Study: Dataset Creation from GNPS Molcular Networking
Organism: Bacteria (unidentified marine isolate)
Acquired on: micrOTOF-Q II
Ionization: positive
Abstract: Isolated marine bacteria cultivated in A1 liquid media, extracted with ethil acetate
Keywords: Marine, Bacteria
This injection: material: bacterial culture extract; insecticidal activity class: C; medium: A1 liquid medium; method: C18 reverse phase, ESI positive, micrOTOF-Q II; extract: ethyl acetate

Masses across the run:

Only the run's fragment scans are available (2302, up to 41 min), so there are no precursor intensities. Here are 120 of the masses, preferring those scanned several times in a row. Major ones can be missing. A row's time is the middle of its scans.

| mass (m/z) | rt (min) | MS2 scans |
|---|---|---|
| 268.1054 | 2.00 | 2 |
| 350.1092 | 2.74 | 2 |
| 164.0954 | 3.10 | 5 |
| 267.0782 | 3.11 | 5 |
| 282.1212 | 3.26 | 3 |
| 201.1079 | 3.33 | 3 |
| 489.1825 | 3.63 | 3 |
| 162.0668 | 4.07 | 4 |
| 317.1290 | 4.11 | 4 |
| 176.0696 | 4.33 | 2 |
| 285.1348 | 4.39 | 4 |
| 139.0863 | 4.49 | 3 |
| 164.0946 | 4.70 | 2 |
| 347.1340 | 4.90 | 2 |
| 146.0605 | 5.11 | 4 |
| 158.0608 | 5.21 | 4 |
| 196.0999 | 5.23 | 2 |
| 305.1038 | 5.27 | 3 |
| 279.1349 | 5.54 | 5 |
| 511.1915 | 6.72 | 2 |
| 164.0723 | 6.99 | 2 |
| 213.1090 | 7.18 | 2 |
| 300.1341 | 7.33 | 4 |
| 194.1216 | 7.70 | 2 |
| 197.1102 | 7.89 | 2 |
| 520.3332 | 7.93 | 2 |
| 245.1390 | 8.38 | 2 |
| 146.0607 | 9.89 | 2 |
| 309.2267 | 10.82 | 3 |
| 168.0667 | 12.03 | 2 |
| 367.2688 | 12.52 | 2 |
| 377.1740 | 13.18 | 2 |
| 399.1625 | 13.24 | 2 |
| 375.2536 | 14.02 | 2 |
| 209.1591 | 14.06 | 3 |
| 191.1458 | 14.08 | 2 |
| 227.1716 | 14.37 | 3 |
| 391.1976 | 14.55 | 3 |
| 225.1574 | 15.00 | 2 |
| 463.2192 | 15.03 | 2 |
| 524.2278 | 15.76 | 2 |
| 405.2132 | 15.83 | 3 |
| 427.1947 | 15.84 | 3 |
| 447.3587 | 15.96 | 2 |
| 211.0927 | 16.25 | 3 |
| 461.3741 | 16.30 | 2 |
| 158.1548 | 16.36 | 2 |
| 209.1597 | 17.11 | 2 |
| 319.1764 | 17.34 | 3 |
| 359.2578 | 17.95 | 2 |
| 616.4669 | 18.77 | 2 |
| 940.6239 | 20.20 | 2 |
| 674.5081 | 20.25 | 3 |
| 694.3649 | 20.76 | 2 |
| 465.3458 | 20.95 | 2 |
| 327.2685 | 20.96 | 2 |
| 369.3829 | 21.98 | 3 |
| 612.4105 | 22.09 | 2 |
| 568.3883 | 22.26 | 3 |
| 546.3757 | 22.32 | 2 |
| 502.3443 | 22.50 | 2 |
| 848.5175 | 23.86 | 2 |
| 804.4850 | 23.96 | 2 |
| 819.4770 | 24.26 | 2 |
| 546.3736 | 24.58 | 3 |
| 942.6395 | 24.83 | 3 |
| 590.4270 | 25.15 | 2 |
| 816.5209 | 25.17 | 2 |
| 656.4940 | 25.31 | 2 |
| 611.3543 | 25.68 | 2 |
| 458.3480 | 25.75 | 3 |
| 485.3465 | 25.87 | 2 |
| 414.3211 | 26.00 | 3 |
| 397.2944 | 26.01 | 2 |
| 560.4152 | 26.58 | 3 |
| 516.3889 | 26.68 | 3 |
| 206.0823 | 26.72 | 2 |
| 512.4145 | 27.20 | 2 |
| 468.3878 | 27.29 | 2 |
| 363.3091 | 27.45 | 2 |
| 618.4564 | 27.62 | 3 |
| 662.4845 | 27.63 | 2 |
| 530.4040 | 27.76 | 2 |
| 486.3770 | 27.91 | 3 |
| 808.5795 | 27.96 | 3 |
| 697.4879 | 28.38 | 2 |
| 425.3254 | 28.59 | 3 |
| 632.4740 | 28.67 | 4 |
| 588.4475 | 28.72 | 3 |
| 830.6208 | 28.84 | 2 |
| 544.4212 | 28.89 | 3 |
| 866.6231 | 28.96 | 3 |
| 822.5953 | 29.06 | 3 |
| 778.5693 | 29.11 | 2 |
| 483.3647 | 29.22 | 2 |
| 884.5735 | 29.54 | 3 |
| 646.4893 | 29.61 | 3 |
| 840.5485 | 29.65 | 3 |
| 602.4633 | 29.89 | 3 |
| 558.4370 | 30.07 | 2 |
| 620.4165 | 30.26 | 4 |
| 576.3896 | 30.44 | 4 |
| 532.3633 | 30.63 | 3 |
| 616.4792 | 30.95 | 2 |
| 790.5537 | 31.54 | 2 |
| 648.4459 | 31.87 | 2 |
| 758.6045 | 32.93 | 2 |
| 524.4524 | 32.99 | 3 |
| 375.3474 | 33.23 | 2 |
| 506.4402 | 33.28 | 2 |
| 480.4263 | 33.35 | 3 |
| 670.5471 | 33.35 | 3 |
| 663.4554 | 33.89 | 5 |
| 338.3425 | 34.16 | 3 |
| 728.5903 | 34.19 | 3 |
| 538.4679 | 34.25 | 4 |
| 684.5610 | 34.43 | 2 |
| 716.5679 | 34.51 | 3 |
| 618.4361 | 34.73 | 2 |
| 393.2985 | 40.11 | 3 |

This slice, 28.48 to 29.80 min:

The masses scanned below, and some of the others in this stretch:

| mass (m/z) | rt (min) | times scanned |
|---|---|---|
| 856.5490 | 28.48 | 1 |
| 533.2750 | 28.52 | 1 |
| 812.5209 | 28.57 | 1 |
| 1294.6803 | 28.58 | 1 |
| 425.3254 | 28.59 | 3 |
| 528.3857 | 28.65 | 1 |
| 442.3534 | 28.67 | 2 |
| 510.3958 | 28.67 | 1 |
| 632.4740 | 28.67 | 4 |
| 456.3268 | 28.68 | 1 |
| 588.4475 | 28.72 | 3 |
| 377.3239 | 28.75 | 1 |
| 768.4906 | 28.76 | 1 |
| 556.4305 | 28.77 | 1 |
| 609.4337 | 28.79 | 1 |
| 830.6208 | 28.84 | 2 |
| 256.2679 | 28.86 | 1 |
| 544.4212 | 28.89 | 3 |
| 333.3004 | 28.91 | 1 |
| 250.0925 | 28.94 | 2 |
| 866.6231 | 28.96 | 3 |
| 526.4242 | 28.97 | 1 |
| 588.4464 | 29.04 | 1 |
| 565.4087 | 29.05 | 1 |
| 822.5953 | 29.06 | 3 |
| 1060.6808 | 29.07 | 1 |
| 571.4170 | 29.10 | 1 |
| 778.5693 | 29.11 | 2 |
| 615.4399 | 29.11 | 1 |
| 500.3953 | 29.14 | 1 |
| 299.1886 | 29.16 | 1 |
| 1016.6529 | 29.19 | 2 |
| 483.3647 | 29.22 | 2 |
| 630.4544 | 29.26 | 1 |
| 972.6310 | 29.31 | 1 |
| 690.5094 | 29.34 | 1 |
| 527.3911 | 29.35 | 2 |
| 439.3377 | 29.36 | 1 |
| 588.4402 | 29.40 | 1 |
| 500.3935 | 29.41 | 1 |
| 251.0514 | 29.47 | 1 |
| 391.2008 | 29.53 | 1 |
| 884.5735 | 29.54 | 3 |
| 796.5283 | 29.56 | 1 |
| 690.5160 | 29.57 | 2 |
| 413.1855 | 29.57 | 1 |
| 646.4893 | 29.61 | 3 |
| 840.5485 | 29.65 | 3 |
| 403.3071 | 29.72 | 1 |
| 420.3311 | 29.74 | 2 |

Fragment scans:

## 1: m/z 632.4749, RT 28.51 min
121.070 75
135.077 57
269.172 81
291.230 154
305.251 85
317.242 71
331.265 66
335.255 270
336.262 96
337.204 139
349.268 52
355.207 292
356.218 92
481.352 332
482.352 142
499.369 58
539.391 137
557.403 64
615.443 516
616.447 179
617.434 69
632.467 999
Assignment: Best ion formula, uncertain: C34H66NO9+. Confidence 0.59.
Peak formulas, by exact mass: 632.467 precursor; 615.443 C34H63O9+ loss of NH3; 557.403 C31H57O8+ loss of C3H9NO; 539.391 C31H55O7+; 335.255 C21H35O3+; 331.265 C22H35O2+; 317.242 C21H33O2+; 291.230 C19H31O2+; 269.172 C15H25O4+

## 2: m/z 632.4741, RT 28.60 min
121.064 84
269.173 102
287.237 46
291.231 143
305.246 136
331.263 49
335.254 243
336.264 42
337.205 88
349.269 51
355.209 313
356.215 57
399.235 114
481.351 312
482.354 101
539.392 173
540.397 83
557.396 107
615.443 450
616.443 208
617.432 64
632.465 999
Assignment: Best ion formula, uncertain: C34H66NO9+. Confidence 0.59.
Peak formulas, by exact mass: 632.465 precursor; 616.443 C33H62NO9+ loss of CH4; 615.443 C34H63O9+ loss of NH3; 557.396 C31H57O8+ loss of C3H9NO; 539.392 C31H55O7+; 335.254 C21H35O3+; 331.263 C22H35O2+; 305.246 C20H33O2+; 291.231 C19H31O2+; 287.237 C20H31O+; 269.173 C15H25O4+; 121.064 C8H9O+

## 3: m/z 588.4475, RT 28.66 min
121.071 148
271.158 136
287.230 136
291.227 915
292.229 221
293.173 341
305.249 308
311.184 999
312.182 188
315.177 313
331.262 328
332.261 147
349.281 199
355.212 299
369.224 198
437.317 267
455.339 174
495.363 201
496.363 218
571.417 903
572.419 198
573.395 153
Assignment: C32H62NO8+; most likely C32H58O8 as [M+NH4]+. No structure assigned. Confidence 0.75.
Peak formulas, by exact mass: 571.417 C32H59O8+ loss of NH3; 495.363 C29H51O6+; 455.339 C26H47O6+ loss of C6H15NO2; 315.177 C16H27O6+; 312.182 C16H26NO5+; 311.184 C17H27O5+; 305.249 C20H33O2+; 293.173 C17H25O4+

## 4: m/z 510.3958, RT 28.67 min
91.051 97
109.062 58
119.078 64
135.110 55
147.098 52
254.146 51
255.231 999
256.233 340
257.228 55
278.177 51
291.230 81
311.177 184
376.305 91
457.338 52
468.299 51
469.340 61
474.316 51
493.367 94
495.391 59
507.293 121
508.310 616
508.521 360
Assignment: Best ion formula, uncertain: C26H56NO8+. A better scan would help confirm this.

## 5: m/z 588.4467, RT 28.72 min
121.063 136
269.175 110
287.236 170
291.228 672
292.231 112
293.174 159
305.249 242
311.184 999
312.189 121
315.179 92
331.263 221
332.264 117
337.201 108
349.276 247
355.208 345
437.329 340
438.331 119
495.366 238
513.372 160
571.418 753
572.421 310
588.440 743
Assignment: Best ion formula, uncertain: C32H62NO8+. Confidence 0.79.
Peak formulas, by exact mass: 588.440 precursor; 571.418 C32H59O8+ loss of NH3; 513.372 C29H53O7+ loss of C3H9NO; 495.366 C29H51O6+; 315.179 C16H27O6+; 311.184 C17H27O5+; 305.249 C20H33O2+; 293.174 C17H25O4+; 291.228 C19H31O2+; 287.236 C20H31O+; 269.175 C15H25O4+; 121.063 C8H9O+

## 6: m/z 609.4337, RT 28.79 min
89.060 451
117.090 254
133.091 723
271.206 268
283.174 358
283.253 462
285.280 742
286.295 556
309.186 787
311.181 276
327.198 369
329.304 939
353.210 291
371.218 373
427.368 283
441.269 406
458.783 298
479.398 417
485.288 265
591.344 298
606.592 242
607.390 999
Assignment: By mass alone: 89.060 C4H9O2+. Often a marker: 89.060 (polyethylene glycol unit); isomers are possible.

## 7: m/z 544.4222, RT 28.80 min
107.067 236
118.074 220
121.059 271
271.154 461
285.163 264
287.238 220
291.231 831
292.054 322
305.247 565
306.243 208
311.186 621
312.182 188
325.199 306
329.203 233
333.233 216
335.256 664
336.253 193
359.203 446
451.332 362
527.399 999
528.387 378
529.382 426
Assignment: Best ion formula, uncertain: C30H58NO7+. A better scan would help confirm this.

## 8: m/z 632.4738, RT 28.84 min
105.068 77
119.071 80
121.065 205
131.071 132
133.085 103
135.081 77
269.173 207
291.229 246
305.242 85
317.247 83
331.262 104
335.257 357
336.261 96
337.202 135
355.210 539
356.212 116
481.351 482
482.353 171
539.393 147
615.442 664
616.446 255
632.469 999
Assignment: Best ion formula, uncertain: C34H66NO9+. Confidence 0.59.
Peak formulas, by exact mass: 632.469 precursor; 615.442 C34H63O9+ loss of NH3; 539.393 C31H55O7+; 335.257 C21H35O3+; 331.262 C22H35O2+; 317.247 C21H33O2+; 305.242 C20H33O2+; 291.229 C19H31O2+; 269.173 C15H25O4+; 135.081 C9H11O+; 131.071 C6H11O3+; 121.065 C8H9O+; 119.071 C5H11O3+; 105.068 C8H9+

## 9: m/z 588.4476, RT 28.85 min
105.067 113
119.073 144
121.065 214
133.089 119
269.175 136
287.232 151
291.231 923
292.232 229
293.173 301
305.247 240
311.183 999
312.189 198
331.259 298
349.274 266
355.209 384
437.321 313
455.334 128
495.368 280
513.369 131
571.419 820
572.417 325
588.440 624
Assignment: Best ion formula, uncertain: C32H62NO8+. Confidence 0.79.
Peak formulas, by exact mass: 588.440 precursor; 572.417 C31H58NO8+ loss of CH4; 571.419 C32H59O8+ loss of NH3; 495.368 C29H51O6+; 455.334 C26H47O6+ loss of C6H15NO2; 311.183 C17H27O5+; 305.247 C20H33O2+; 293.173 C17H25O4+; 291.231 C19H31O2+; 269.175 C15H25O4+; 121.065 C8H9O+

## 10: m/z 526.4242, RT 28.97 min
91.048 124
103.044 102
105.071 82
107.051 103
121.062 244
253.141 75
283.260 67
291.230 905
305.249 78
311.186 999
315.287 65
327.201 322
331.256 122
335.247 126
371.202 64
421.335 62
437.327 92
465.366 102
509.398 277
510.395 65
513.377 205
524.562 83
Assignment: Mass differences fit NH3 to 509.398. Candidate ion formulas, none certain: C29H56N3O5+, score 0.24.

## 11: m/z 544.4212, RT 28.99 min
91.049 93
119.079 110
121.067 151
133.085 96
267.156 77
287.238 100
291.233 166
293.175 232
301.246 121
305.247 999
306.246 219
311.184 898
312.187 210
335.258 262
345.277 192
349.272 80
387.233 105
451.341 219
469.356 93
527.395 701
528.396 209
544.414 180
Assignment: C30H58NO7+; most likely C30H54O7 as [M+NH4]+. No structure assigned. Some main peaks are unassigned, so the spectrum may be mixed.

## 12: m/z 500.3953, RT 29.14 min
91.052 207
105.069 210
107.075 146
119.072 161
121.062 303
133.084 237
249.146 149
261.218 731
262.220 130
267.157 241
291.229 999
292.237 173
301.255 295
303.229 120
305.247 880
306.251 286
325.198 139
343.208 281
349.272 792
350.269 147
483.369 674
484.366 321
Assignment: Best ion formula, uncertain: C28H54NO6+. Some main peaks are unassigned, so the spectrum may be mixed.

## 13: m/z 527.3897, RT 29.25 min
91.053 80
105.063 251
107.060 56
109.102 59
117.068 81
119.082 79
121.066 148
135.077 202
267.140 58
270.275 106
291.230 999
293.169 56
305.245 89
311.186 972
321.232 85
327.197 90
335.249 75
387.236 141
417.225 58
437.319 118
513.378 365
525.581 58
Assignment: Best ion formula, uncertain: C30H55O7+. This ion alone may not settle the call. Confidence 0.64.
Peak formulas, by exact mass: 513.378 C29H53O7+ loss of CH2; 387.236 C20H35O7+ loss of C10H20; 311.186 C17H27O5+; 305.245 C20H33O2+; 291.230 C19H31O2+; 267.140 C11H23O7+; 121.066 C8H9O+; 117.068 C9H9+; 109.102 C8H13+; 91.053 C7H7+

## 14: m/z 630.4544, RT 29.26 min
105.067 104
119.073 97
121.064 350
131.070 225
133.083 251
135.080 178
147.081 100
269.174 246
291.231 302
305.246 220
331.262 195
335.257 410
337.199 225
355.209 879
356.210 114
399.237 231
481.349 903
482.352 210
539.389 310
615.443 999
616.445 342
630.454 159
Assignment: Mass differences fit C3H9NO2 to 539.389. Candidate ion formulas, none certain: C41H60NO4+, score 0.17.

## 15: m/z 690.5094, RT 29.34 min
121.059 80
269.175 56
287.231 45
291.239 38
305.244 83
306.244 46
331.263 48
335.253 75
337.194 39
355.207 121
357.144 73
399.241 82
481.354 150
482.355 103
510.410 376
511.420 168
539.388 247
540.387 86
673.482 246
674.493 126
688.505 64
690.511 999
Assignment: Mass differences fit NH3 to 673.482. Candidate ion formulas, none certain: C36H72N3O7S+, score 0.18.

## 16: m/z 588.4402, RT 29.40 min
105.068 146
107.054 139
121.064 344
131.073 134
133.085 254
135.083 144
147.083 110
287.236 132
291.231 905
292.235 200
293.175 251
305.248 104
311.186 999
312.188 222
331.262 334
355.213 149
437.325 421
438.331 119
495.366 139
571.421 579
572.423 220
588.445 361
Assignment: C32H62NO8+; most likely C32H58O8 as [M+NH4]+. No structure assigned. Confidence 0.77.
Peak formulas, by exact mass: 588.445 precursor; 571.421 C32H59O8+ loss of NH3; 495.366 C29H51O6+; 311.186 C17H27O5+; 305.248 C20H33O2+; 293.175 C17H25O4+; 291.231 C19H31O2+; 287.236 C20H31O+; 121.064 C8H9O+; 105.068 C8H9+

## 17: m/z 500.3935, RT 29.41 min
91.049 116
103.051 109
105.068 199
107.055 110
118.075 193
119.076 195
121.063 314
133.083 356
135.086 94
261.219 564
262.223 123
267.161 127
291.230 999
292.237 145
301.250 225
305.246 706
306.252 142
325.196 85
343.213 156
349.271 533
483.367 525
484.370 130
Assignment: Best ion formula, uncertain: C28H54NO6+. Some main peaks are unassigned, so the spectrum may be mixed.

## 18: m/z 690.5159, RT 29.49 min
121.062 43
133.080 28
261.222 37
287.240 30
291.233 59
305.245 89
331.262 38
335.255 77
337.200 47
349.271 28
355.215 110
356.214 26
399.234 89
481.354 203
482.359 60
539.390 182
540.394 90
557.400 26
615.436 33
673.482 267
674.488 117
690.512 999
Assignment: Best ion formula, uncertain: C37H72NO10+. Confidence 0.51.
Peak formulas, by exact mass: 690.512 precursor; 673.482 C37H69O10+ loss of NH3; 557.400 C31H57O8+ loss of C6H15NO2; 349.271 C22H37O3+; 337.200 C19H29O5+; 335.255 C21H35O3+; 331.262 C22H35O2+; 305.245 C20H33O2+; 291.233 C19H31O2+; 261.222 C18H29O+

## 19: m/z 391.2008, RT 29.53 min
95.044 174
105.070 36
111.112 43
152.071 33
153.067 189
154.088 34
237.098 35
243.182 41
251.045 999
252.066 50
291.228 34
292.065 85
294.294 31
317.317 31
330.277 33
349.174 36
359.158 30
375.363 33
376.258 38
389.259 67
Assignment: Likely Isodecyl diphenyl phosphate, CC(C)CCCCCCCOP(=O)(Oc1ccccc1)Oc1ccccc1 or a close isomer (C22H31O4P, [M+H]+). Confidence 0.75. Class: Organic phosphoric acids and derivatives.
Ranked candidates for C22H31O4P [M+H]+: Isodecyl diphenyl phosphate, CC(C)CCCCCCCOP(=O)(Oc1ccccc1)Oc1ccccc1 (0.43); 3,7-dimethyloctyl diphenyl phosphate, CC(C)CCCC(C)CCOP(=O)(Oc1ccccc1)Oc1ccccc1 (0.08); decyl diphenyl phosphate, CCCCCCCCCCOP(=O)(Oc1ccccc1)Oc1ccccc1 (0.05); something else (0.44)
Peak formulas, by exact mass: 251.045 C12H12O4P+ loss of C10H20; 153.067 C5H14O3P+

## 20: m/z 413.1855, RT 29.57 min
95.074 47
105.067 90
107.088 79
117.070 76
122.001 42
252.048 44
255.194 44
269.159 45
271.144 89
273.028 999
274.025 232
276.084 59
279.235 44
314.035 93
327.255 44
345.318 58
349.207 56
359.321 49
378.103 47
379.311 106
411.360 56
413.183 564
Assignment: Appears at about the same time as scan 19, and together they fit one molecule, C22H31O4P, as [M+H]+ there and [M+Na]+ here. Tentatively Isodecyl diphenyl phosphate, CC(C)CCCCCCCOP(=O)(Oc1ccccc1)Oc1ccccc1 (C22H31O4P, [M+Na]+). Confidence 0.52.
Ranked candidates for C22H31O4P [M+Na]+: Isodecyl diphenyl phosphate, CC(C)CCCCCCCOP(=O)(Oc1ccccc1)Oc1ccccc1 (0.52); something else (0.48)
Peak formulas, by exact mass: 413.183 precursor; 273.028 C12H11NaO4P+ loss of C10H20; 117.070 C9H9+

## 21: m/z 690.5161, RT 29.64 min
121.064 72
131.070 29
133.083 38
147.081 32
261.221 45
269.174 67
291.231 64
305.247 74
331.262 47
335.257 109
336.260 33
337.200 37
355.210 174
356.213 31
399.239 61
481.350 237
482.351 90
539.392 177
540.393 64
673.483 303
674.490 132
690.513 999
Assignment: Best ion formula, uncertain: C37H72NO10+. Confidence 0.51.
Peak formulas, by exact mass: 690.513 precursor; 673.483 C37H69O10+ loss of NH3; 355.210 C19H31O6+; 337.200 C19H29O5+; 335.257 C21H35O3+; 331.262 C22H35O2+; 305.247 C20H33O2+; 291.231 C19H31O2+; 269.174 C15H25O4+; 261.221 C18H29O+; 147.081 C10H11O+; 131.070 C6H11O3+; 121.064 C8H9O+

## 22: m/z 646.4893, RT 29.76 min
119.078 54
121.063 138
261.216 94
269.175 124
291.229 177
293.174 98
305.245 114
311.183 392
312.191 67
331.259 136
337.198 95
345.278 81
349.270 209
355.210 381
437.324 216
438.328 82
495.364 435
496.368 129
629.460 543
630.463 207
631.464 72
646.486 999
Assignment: Best ion formula, uncertain: C35H68NO9+. Confidence 0.63.
Peak formulas, by exact mass: 646.486 precursor; 629.460 C35H65O9+ loss of NH3; 355.210 C19H31O6+; 349.270 C22H37O3+; 345.278 C23H37O2+; 337.198 C19H29O5+; 331.259 C22H35O2+; 311.183 C17H27O5+; 305.245 C20H33O2+; 293.174 C17H25O4+; 291.229 C19H31O2+; 269.175 C15H25O4+; 121.063 C8H9O+

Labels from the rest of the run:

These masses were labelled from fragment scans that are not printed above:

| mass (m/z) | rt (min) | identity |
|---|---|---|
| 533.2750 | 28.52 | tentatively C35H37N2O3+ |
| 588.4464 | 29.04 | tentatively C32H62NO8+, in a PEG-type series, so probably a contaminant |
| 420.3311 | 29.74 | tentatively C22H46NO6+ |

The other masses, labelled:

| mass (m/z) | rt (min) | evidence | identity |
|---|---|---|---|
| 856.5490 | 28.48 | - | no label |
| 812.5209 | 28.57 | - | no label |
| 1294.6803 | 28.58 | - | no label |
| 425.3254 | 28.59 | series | likely a PEG-type polymer or detergent, one of a series 44.026 Da apart in neutral mass |
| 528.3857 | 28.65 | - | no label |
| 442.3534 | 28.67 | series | likely a PEG-type polymer or detergent, one of a series 44.026 Da apart in neutral mass |
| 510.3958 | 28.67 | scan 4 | tentatively C26H56NO8+ |
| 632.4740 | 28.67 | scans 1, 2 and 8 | tentatively C34H66NO9+, in a PEG-type series, so probably a contaminant |
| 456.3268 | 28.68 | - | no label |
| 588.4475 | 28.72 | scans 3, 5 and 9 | probably C32H58O8 [M+NH4]+, in a PEG-type series, so probably a contaminant |
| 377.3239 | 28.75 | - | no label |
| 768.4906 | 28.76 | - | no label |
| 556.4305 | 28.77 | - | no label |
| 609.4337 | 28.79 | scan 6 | no label |
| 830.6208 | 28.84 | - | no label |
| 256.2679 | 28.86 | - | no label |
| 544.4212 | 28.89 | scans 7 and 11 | probably C30H54O7 [M+NH4]+ (the spectrum may be mixed), in a PEG-type series, so probably a contaminant |
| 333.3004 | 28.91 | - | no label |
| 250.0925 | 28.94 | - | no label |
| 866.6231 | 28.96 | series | likely a PEG-type polymer or detergent, one of a series 44.026 Da apart in neutral mass |
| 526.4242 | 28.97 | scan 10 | no label |
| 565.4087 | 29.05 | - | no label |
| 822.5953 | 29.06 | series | likely a PEG-type polymer or detergent, one of a series 44.026 Da apart in neutral mass |
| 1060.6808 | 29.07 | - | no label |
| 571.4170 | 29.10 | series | likely a PEG-type polymer or detergent, one of a series 44.026 Da apart in neutral mass |
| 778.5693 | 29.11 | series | likely a PEG-type polymer or detergent, one of a series 44.026 Da apart in neutral mass |
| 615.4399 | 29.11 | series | likely a PEG-type polymer or detergent, one of a series 44.026 Da apart in neutral mass |
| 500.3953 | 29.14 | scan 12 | tentatively C28H54NO6+ (the spectrum may be mixed), in a PEG-type series, so probably a contaminant |
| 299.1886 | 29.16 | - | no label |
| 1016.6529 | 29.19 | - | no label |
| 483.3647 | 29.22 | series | likely a PEG-type polymer or detergent, one of a series 44.026 Da apart in neutral mass |
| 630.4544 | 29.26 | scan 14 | no label |
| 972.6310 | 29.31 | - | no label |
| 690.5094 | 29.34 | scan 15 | no label |
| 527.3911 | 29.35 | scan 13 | tentatively C30H55O7+, in a PEG-type series, so probably a contaminant |
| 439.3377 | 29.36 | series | likely a PEG-type polymer or detergent, one of a series 44.026 Da apart in neutral mass |
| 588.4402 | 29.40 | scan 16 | probably C32H58O8 [M+NH4]+ |
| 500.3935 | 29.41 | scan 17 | tentatively C28H54NO6+ (the spectrum may be mixed), in a PEG-type series, so probably a contaminant |
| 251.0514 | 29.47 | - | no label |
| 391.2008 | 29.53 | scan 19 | likely Isodecyl diphenyl phosphate or an isomer, C22H31O4P [M+H]+, usually a lab contaminant |
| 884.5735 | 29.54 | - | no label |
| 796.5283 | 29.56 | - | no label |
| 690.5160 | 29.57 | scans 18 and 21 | tentatively C37H72NO10+, in a PEG-type series, so probably a contaminant |
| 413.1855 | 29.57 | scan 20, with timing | probably [M+Na]+ of the molecule that gives 391.2008 (likely Isodecyl diphenyl phosphate or an isomer), usually a lab contaminant |
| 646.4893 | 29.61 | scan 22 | tentatively C35H68NO9+, in a PEG-type series, so probably a contaminant |
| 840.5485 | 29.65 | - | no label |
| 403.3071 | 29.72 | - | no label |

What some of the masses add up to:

- At 29.53 min, 2 masses probably come from one molecule, likely Isodecyl diphenyl phosphate or an isomer (C22H31O4P), usually a lab contaminant: 391.2008 [M+H]+ and 413.1855 [M+Na]+.